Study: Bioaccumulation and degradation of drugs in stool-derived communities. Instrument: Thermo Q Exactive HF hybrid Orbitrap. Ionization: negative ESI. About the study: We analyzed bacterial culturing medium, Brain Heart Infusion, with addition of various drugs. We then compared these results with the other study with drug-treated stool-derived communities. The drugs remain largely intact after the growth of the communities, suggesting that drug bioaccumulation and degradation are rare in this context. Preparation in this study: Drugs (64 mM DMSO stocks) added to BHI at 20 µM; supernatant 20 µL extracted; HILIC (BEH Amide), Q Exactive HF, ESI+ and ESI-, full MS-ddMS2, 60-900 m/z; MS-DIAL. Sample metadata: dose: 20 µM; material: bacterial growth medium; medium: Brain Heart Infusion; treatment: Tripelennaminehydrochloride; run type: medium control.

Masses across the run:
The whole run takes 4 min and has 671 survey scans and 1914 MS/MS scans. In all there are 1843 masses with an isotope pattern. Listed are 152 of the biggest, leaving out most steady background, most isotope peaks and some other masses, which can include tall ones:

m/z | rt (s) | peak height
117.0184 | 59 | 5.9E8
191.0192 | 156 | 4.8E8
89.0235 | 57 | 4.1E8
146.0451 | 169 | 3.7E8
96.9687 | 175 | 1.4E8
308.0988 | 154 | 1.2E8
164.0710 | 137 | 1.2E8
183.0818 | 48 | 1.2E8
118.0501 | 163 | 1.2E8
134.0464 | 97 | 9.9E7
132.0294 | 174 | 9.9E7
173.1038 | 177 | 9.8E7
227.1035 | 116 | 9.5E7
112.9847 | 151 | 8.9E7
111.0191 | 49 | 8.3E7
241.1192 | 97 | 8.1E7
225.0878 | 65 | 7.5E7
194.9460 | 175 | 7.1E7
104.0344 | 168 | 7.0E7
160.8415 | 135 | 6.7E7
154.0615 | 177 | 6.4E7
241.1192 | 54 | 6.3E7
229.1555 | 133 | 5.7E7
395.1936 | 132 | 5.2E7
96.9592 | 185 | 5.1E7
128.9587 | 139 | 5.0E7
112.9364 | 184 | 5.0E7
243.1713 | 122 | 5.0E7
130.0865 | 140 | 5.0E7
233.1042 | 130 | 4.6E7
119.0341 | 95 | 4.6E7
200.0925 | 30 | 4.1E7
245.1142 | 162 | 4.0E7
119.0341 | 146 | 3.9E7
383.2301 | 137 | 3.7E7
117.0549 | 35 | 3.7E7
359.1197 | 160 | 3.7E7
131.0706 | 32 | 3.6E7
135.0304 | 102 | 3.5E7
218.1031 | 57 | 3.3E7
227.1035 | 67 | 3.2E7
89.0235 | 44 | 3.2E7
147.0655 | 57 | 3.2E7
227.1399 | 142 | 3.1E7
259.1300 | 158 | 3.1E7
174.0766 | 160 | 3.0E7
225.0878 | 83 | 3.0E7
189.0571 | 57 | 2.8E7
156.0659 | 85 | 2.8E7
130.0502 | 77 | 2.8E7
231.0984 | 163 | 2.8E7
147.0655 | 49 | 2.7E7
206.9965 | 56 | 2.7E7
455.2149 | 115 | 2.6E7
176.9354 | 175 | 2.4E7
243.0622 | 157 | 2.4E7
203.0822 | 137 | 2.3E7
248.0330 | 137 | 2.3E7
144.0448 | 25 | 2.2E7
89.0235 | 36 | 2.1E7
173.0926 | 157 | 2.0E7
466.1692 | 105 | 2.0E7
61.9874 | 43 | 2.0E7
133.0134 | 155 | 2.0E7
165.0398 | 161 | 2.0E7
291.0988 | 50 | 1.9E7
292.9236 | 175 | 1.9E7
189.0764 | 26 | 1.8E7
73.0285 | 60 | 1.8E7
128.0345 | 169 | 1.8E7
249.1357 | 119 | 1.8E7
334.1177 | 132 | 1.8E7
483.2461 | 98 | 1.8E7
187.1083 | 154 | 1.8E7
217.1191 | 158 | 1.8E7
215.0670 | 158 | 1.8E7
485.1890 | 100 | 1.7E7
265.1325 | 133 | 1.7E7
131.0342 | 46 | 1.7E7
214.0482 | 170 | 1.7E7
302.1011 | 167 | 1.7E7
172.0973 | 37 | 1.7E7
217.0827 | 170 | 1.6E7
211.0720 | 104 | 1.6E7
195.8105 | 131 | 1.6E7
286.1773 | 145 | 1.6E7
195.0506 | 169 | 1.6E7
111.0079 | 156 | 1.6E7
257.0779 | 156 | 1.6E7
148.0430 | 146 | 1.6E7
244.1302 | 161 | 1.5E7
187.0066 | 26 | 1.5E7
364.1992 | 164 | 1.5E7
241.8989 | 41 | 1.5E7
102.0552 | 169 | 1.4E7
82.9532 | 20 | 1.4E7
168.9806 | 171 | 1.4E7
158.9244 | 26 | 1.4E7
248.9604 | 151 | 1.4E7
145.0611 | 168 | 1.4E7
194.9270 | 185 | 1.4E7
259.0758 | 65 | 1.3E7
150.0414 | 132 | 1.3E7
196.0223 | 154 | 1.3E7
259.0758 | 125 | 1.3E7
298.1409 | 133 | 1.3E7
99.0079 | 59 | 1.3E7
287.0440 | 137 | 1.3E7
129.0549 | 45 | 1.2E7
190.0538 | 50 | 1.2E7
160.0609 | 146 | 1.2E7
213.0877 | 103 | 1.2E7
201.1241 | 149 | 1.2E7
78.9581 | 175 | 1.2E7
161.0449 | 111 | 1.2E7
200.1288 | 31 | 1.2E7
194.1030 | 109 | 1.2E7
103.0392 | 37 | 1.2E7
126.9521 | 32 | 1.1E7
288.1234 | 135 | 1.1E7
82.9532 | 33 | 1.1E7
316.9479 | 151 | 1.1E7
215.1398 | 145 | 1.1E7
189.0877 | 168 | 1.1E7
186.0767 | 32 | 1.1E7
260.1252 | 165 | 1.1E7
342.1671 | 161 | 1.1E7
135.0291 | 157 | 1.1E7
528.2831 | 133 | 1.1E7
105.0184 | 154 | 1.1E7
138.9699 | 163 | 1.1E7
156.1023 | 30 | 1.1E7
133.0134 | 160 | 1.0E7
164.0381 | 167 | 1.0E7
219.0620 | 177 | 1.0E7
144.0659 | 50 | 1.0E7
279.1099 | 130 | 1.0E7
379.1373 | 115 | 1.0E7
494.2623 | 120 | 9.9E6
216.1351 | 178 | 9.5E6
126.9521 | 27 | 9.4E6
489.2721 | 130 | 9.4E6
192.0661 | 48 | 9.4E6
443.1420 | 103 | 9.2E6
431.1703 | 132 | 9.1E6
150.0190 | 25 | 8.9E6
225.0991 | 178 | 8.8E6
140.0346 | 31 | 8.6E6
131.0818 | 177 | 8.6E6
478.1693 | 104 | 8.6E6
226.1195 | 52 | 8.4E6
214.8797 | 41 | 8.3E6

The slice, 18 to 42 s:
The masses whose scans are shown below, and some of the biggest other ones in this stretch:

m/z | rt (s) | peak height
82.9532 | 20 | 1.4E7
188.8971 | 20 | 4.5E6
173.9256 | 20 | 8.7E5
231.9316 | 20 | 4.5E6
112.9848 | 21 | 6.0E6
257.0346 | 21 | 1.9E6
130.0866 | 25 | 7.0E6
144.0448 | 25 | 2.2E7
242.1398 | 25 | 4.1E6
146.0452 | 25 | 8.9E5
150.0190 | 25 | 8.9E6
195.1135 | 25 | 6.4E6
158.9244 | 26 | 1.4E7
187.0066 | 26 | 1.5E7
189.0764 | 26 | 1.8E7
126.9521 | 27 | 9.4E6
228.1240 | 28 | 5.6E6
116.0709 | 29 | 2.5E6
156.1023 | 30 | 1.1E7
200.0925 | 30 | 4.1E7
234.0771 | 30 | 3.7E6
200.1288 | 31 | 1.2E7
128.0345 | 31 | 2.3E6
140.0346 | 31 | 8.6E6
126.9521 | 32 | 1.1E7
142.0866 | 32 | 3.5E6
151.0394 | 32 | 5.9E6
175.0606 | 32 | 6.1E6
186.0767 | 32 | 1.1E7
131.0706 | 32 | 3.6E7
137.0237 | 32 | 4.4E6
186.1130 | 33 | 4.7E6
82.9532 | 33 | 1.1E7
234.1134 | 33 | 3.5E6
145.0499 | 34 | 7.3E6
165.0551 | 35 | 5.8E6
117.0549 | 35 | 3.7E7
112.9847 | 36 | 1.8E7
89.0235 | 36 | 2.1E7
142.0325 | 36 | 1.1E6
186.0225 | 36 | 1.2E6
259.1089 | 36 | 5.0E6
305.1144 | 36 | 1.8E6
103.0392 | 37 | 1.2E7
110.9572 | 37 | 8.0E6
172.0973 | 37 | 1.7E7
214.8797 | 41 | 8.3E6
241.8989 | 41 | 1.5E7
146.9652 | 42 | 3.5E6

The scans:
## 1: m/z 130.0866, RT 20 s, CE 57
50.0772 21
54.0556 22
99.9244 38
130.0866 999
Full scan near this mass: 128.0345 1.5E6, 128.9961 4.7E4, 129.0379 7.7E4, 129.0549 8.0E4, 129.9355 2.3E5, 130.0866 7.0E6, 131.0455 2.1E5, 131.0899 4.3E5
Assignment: Ion formula probably C6H12NO2-.

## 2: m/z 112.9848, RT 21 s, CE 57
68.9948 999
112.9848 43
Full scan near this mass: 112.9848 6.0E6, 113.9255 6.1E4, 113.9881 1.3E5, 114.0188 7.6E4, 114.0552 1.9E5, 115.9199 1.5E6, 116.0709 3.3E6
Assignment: Likely Trifluoroacetic acid, O=C(O)C(F)(F)F (C2HF3O2, [M-H]-). Likely class: Carboxylic acids and derivatives. A better scan would help confirm this.
Candidates for C2HF3O2 [M-H]-, with the chance of each: Trifluoroacetic acid, O=C(O)C(F)(F)F 0.78 | none of these 0.22
Fragment ions: 112.9848 precursor | 68.9948 CF3-

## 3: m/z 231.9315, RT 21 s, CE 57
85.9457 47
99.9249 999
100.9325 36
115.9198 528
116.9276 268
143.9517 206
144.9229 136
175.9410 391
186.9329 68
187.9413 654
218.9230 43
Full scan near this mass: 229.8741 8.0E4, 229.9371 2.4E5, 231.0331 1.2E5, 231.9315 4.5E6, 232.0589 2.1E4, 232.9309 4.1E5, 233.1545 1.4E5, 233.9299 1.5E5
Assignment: Reads as inorganic or metal-containing ion.

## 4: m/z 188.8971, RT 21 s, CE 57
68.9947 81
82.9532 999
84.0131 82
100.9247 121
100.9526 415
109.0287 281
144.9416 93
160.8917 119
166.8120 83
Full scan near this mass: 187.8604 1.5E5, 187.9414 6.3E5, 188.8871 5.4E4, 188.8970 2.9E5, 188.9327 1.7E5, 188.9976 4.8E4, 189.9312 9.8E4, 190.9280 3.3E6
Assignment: Reads as inorganic or metal-containing ion. The spectrum may be mixed.

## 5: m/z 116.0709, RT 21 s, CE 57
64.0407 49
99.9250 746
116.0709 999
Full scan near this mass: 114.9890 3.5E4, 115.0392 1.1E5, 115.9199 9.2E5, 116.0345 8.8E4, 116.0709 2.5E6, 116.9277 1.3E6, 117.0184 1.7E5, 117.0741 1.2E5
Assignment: Composition C5H10NO2-; not identified further. A better scan would help confirm this.

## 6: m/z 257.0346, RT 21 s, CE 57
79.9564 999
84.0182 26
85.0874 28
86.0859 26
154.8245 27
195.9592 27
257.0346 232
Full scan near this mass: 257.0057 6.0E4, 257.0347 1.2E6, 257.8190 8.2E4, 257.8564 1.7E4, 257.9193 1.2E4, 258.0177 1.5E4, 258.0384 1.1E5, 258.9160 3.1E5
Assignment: Reads as inorganic or metal-containing ion.

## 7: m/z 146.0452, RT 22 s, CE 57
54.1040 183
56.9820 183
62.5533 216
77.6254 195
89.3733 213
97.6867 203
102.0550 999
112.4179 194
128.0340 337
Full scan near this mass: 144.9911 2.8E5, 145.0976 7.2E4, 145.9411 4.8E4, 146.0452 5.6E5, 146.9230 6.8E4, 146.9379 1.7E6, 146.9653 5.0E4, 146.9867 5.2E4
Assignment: Ion C5H8NO4-, likely [M-H]- of C5H9NO4; structure open. Much of the strong signal is not assigned to this ion.

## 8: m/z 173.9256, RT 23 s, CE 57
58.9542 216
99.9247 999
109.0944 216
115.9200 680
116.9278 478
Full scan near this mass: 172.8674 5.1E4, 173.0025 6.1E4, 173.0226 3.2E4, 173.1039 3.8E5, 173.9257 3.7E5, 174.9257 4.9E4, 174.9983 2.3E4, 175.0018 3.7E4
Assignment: Reads as metal adduct ion.

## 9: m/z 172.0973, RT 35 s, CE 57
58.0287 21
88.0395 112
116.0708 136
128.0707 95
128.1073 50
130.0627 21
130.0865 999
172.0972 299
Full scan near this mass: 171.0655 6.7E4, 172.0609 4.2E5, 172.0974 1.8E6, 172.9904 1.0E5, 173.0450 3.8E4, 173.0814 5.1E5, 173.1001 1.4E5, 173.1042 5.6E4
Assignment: Ion C8H14NO3-, likely [M-H]- of C8H15NO3; structure open. Likely class: Carboxylic acids and derivatives.
Candidates for C8H15NO3 [M-H]-, with the chance of each: N-acetyl-l-leucine, CC(=O)NC(CC(C)C)C(=O)O 0.44 | N-Acetyl-allo-isoleucine, CCC(C)C(NC(C)=O)C(=O)O 0.08 | none of these 0.48
Fragment ions: 172.0972 precursor | 130.0865 C6H12NO2- | 128.1073 C7H14NO- | 128.0707 C6H10NO2- | 116.0708 C5H10NO2- | 88.0395 C3H6NO2-

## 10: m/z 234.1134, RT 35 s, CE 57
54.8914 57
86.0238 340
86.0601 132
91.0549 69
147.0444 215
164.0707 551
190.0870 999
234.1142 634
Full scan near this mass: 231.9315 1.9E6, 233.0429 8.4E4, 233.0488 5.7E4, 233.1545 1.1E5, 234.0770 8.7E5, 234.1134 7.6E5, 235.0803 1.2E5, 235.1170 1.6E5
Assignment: Ion C13H16NO3-, likely [M-H]- of C13H17NO3; structure open.
Candidates for C13H17NO3 [M-H]-, with the chance of each: CC(CC=O)NC(Cc1ccccc1)C(=O)O (in silico) 0.14 | Phe-C4:0, CCCC(=O)NC(Cc1ccccc1)C(=O)O 0.06 | none of these 0.80
Fragment ions: 234.1142 precursor | 190.0870 C11H12NO2- | 164.0707 C9H10NO2- | 147.0444 C9H7O2- | 91.0549 C7H7- | 86.0601 C4H8NO- | 86.0238 C3H4NO2-

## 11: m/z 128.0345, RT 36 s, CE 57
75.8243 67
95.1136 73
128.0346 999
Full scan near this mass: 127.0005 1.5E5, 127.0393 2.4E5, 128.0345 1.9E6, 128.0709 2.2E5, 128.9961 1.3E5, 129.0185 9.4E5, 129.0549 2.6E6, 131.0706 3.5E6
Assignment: Ion formula probably C5H6NO3-. A better scan would help confirm this.

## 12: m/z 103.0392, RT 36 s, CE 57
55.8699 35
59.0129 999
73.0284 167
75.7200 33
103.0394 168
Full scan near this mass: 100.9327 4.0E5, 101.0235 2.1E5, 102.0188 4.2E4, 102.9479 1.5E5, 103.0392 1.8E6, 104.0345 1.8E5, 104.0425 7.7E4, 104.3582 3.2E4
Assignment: Composition C4H7O3-; not identified further.
Fragment ions: 103.0394 precursor | 73.0284 C3H5O2- | 59.0129 C2H3O2-

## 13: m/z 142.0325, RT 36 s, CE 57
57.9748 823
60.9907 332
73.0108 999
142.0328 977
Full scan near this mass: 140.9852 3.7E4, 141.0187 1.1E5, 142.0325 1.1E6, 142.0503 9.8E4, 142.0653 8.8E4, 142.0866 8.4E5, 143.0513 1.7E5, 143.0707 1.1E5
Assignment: Ion C6H8NOS-, likely [M-H]- of C6H9NOS; structure open.
Candidates for C6H9NOS [M-H]-, with the chance of each: 2,6-dimethyl-2,3-dihydro-1,3-thiazin-4-one, CC1=CC(=O)NC(C)S1 0.14 | none of these 0.86
Fragment ions: 142.0328 precursor | 73.0108 C3H5S- | 57.9748 CNS-

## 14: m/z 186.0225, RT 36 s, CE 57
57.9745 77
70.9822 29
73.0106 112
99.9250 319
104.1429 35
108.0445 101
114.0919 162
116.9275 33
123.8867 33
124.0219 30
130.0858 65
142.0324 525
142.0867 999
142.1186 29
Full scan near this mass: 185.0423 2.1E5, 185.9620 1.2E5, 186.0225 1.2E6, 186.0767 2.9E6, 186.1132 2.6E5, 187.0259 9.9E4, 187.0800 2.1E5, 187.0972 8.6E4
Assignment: Ion formula probably C7H8NO3S-. Much of the strong signal is not assigned to this ion. The spectrum may be mixed.

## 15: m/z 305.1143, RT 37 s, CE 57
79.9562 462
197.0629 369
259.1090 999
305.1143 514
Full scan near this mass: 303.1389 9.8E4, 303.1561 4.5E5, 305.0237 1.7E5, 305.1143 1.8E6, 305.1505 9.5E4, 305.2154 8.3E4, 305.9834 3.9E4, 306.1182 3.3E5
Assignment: Composition C15H17N2O5-; not identified further. A better scan would help confirm this.
Fragment ions: 305.1143 precursor | 259.1090 C14H15N2O3-

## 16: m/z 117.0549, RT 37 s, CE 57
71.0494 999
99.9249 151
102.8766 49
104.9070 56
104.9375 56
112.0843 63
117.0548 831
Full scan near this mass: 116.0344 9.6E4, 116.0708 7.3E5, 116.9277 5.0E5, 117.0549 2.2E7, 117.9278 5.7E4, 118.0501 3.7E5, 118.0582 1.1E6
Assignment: Ion formula probably C5H9O3-.
Fragment ions: 117.0548 precursor | 71.0494 C4H7O-

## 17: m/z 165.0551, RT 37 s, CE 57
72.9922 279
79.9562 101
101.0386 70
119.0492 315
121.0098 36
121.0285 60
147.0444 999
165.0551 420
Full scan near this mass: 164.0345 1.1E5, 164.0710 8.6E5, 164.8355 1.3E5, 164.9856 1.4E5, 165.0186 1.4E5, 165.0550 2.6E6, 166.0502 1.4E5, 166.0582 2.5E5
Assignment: Composition C9H9O3-; not identified further.
Fragment ions: 165.0551 precursor | 147.0444 C9H7O2- | 121.0285 C7H5O2- | 119.0492 C8H7O- | 101.0386 C8H5- | 72.9922 C2HO3-

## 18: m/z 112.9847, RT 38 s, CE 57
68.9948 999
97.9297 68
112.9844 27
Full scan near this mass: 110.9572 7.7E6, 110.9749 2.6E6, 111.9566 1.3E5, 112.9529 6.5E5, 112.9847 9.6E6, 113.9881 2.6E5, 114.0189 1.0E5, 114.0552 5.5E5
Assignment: [M-H]- of C2HF3O2; best candidate, uncertain: Trifluoroacetic acid, O=C(O)C(F)(F)F.
Candidates for C2HF3O2 [M-H]-, with the chance of each: Trifluoroacetic acid, O=C(O)C(F)(F)F 0.60 | none of these 0.40
Fragment ions: 112.9844 precursor | 68.9948 CF3-

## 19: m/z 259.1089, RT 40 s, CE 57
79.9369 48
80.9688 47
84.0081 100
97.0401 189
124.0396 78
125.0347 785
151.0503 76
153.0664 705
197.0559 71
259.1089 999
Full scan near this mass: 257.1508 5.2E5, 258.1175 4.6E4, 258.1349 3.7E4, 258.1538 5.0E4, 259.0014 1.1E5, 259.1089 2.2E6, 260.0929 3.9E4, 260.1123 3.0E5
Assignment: cyclo(tyrosyl-prolyl), C14H16N2O3, [M-H]-, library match (level 2). SMILES O=C1C(Cc2ccc(O)cc2)N=C(O)C2CCCN12.
Fragment ions: 259.1089 precursor | 153.0664 C7H9N2O2- from *C1N=C(O)C2CCCN2C1=O | 125.0347 C5H5N2O2- | 124.0396 C6H6NO2- | 97.0401 C4H5N2O- | 84.0081 C3H2NO2-

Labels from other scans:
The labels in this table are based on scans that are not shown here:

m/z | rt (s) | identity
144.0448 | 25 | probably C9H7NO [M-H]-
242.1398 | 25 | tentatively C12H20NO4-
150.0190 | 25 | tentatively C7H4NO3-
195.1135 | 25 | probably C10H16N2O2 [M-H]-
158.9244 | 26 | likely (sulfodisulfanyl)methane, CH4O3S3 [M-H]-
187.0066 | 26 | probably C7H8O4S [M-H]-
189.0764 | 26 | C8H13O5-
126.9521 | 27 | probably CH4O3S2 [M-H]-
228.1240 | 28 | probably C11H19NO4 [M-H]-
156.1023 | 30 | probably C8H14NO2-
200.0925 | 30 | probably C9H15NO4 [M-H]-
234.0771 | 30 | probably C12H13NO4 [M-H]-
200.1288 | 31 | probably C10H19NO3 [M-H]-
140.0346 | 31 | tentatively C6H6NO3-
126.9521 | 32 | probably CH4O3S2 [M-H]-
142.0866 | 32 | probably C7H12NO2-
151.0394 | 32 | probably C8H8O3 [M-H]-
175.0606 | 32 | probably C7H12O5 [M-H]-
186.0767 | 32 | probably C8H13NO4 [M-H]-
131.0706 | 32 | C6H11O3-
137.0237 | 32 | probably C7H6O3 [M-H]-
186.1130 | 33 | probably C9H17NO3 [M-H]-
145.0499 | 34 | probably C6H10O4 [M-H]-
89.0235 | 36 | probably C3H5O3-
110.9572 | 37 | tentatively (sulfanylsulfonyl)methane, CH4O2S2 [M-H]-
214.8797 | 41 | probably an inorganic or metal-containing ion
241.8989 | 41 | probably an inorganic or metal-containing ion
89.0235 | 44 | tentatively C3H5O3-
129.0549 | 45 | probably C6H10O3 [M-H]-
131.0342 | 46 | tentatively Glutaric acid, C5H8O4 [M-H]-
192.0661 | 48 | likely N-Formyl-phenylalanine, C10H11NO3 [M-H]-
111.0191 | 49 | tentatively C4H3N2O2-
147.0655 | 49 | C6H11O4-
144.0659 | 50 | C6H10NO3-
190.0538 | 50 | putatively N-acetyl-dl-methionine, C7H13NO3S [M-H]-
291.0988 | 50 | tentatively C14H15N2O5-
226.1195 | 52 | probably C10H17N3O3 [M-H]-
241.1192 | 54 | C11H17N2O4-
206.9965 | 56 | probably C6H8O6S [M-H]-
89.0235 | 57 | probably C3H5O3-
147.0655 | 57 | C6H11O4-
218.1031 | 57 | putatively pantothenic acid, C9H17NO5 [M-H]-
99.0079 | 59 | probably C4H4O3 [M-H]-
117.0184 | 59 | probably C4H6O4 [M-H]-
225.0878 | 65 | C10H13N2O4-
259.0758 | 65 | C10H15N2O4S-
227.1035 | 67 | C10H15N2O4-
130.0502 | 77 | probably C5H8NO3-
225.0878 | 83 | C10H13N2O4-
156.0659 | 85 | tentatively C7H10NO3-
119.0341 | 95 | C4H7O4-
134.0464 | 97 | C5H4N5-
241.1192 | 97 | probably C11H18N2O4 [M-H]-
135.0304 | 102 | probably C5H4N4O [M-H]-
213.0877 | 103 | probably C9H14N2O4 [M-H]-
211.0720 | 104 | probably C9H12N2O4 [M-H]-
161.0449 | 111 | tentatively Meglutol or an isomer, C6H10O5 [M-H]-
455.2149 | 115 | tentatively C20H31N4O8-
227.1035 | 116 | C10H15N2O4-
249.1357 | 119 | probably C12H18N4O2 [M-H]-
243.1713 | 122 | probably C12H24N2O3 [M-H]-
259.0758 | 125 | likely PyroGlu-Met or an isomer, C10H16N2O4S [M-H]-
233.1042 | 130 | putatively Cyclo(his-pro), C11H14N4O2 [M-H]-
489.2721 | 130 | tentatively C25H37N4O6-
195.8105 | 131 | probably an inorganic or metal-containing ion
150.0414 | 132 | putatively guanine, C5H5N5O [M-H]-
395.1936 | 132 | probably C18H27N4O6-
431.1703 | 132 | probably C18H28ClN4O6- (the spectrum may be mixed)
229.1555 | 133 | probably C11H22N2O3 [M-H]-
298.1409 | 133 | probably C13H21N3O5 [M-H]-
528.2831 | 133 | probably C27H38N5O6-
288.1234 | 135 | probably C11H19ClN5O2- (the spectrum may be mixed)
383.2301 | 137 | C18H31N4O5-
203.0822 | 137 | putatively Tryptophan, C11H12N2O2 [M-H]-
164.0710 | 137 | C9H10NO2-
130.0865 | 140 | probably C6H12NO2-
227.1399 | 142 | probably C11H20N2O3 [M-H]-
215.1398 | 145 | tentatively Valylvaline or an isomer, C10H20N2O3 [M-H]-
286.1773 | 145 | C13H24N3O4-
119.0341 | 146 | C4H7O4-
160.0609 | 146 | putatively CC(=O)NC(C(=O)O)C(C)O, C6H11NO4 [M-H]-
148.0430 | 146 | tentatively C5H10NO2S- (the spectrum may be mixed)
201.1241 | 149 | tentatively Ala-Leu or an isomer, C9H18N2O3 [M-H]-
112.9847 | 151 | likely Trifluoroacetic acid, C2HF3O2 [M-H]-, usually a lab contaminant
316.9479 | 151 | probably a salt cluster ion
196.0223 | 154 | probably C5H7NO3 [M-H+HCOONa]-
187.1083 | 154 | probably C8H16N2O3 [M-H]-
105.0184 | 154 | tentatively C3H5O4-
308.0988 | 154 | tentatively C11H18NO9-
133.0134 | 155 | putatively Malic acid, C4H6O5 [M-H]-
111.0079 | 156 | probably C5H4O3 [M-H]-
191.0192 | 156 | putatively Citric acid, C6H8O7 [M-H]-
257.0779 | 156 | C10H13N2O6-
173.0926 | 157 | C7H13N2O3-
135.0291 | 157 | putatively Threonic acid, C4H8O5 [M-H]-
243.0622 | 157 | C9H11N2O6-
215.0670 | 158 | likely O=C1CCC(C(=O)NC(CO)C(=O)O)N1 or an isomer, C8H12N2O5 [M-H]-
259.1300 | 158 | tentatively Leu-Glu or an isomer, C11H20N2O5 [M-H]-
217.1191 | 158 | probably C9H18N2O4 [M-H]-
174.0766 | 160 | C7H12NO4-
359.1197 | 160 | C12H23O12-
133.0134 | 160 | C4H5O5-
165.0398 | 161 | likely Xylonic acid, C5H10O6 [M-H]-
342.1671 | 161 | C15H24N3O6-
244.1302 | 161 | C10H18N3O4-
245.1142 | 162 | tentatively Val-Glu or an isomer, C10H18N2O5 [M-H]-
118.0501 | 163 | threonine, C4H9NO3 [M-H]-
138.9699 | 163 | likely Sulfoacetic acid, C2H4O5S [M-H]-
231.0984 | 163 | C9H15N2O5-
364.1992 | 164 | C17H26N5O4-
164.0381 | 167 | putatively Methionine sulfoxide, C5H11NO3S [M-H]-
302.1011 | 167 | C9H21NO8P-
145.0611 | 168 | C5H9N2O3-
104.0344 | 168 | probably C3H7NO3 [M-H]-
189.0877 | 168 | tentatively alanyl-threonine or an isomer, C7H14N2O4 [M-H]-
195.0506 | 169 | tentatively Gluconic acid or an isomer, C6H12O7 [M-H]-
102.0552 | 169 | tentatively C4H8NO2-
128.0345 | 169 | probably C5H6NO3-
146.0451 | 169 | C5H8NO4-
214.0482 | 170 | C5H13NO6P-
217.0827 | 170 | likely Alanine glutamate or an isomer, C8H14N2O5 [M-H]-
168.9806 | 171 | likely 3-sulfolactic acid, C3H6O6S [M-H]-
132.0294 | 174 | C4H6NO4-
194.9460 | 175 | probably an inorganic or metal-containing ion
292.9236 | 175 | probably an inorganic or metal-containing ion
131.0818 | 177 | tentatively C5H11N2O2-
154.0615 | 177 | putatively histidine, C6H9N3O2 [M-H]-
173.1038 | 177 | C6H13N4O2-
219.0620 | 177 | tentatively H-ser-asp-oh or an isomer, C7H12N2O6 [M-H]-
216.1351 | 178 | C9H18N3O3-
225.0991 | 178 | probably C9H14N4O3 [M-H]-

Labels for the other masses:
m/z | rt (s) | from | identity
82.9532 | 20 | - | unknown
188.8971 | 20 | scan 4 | probably an inorganic or metal-containing ion
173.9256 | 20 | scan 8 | probably a metal adduct ion
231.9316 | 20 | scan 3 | probably an inorganic or metal-containing ion
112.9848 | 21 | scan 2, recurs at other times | likely Trifluoroacetic acid, C2HF3O2 [M-H]-, usually a lab contaminant (perhaps background, or a peak's tail)
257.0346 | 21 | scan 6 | probably an inorganic or metal-containing ion
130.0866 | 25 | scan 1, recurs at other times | tentatively C6H12NO2- (perhaps background, or a peak's tail)
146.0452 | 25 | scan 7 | probably C5H9NO4 [M-H]- (the spectrum may be mixed)
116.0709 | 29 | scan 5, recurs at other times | probably C5H10NO2- (perhaps background, or a peak's tail)
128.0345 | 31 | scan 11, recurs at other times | tentatively C5H6NO3- (perhaps background, or a peak's tail)
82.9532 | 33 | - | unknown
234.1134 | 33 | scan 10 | probably C13H17NO3 [M-H]-
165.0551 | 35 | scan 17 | C9H9O3-
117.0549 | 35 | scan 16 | tentatively C5H9O3-
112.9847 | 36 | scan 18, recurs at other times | tentatively Trifluoroacetic acid, C2HF3O2 [M-H]-, usually a lab contaminant (perhaps background, or a peak's tail)
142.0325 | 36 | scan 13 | probably C6H9NOS [M-H]-
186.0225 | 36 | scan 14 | tentatively C7H8NO3S- (the spectrum may be mixed)
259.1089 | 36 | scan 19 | putatively cyclo(tyrosyl-prolyl), C14H16N2O3 [M-H]-
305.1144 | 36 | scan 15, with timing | probably [M+HCOO]- of the molecule that gives 259.1089 (putatively cyclo(tyrosyl-prolyl))
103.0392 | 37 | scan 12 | C4H7O3-
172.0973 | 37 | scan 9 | probably C8H15NO3 [M-H]-
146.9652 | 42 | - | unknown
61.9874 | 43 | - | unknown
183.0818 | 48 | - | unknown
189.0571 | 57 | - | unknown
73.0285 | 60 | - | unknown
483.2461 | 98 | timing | probably [2M-H]- of the molecule that gives 241.1192 (C11H18N2O4)
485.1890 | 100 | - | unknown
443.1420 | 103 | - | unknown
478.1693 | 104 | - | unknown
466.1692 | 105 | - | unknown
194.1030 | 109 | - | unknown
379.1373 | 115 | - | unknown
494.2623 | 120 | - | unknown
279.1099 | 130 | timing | probably [M+HCOO]- of the molecule that gives 233.1042 (putatively Cyclo(his-pro))
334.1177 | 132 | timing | probably [M+Cl]- of the molecule that gives 298.1409 (C13H21N3O5)
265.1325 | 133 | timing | probably [M+Cl]- of the molecule that gives 229.1555 (C11H22N2O3)
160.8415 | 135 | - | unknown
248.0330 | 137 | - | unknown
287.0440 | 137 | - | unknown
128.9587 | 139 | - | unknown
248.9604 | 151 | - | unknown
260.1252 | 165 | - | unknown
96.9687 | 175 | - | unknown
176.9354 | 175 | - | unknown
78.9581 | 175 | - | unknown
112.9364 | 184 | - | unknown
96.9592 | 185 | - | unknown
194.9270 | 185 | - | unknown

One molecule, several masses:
- At 36 s, 2 masses probably come from one molecule, putatively cyclo(tyrosyl-prolyl) (C14H16N2O3): 259.1089 [M-H]- and 305.1144 [M+HCOO]-.
- At 97 s, 2 masses probably come from one molecule, C11H18N2O4: 241.1192 [M-H]- and 483.2461 [2M-H]-.
- At 130 s, 2 masses probably come from one molecule, putatively Cyclo(his-pro) (C11H14N4O2): 233.1042 [M-H]- and 279.1099 [M+HCOO]-.
- At 133 s, 2 masses probably come from one molecule, C11H22N2O3: 229.1555 [M-H]- and 265.1325 [M+Cl]-.
- At 133 s, 2 masses probably come from one molecule, C13H21N3O5: 298.1409 [M-H]- and 334.1177 [M+Cl]-.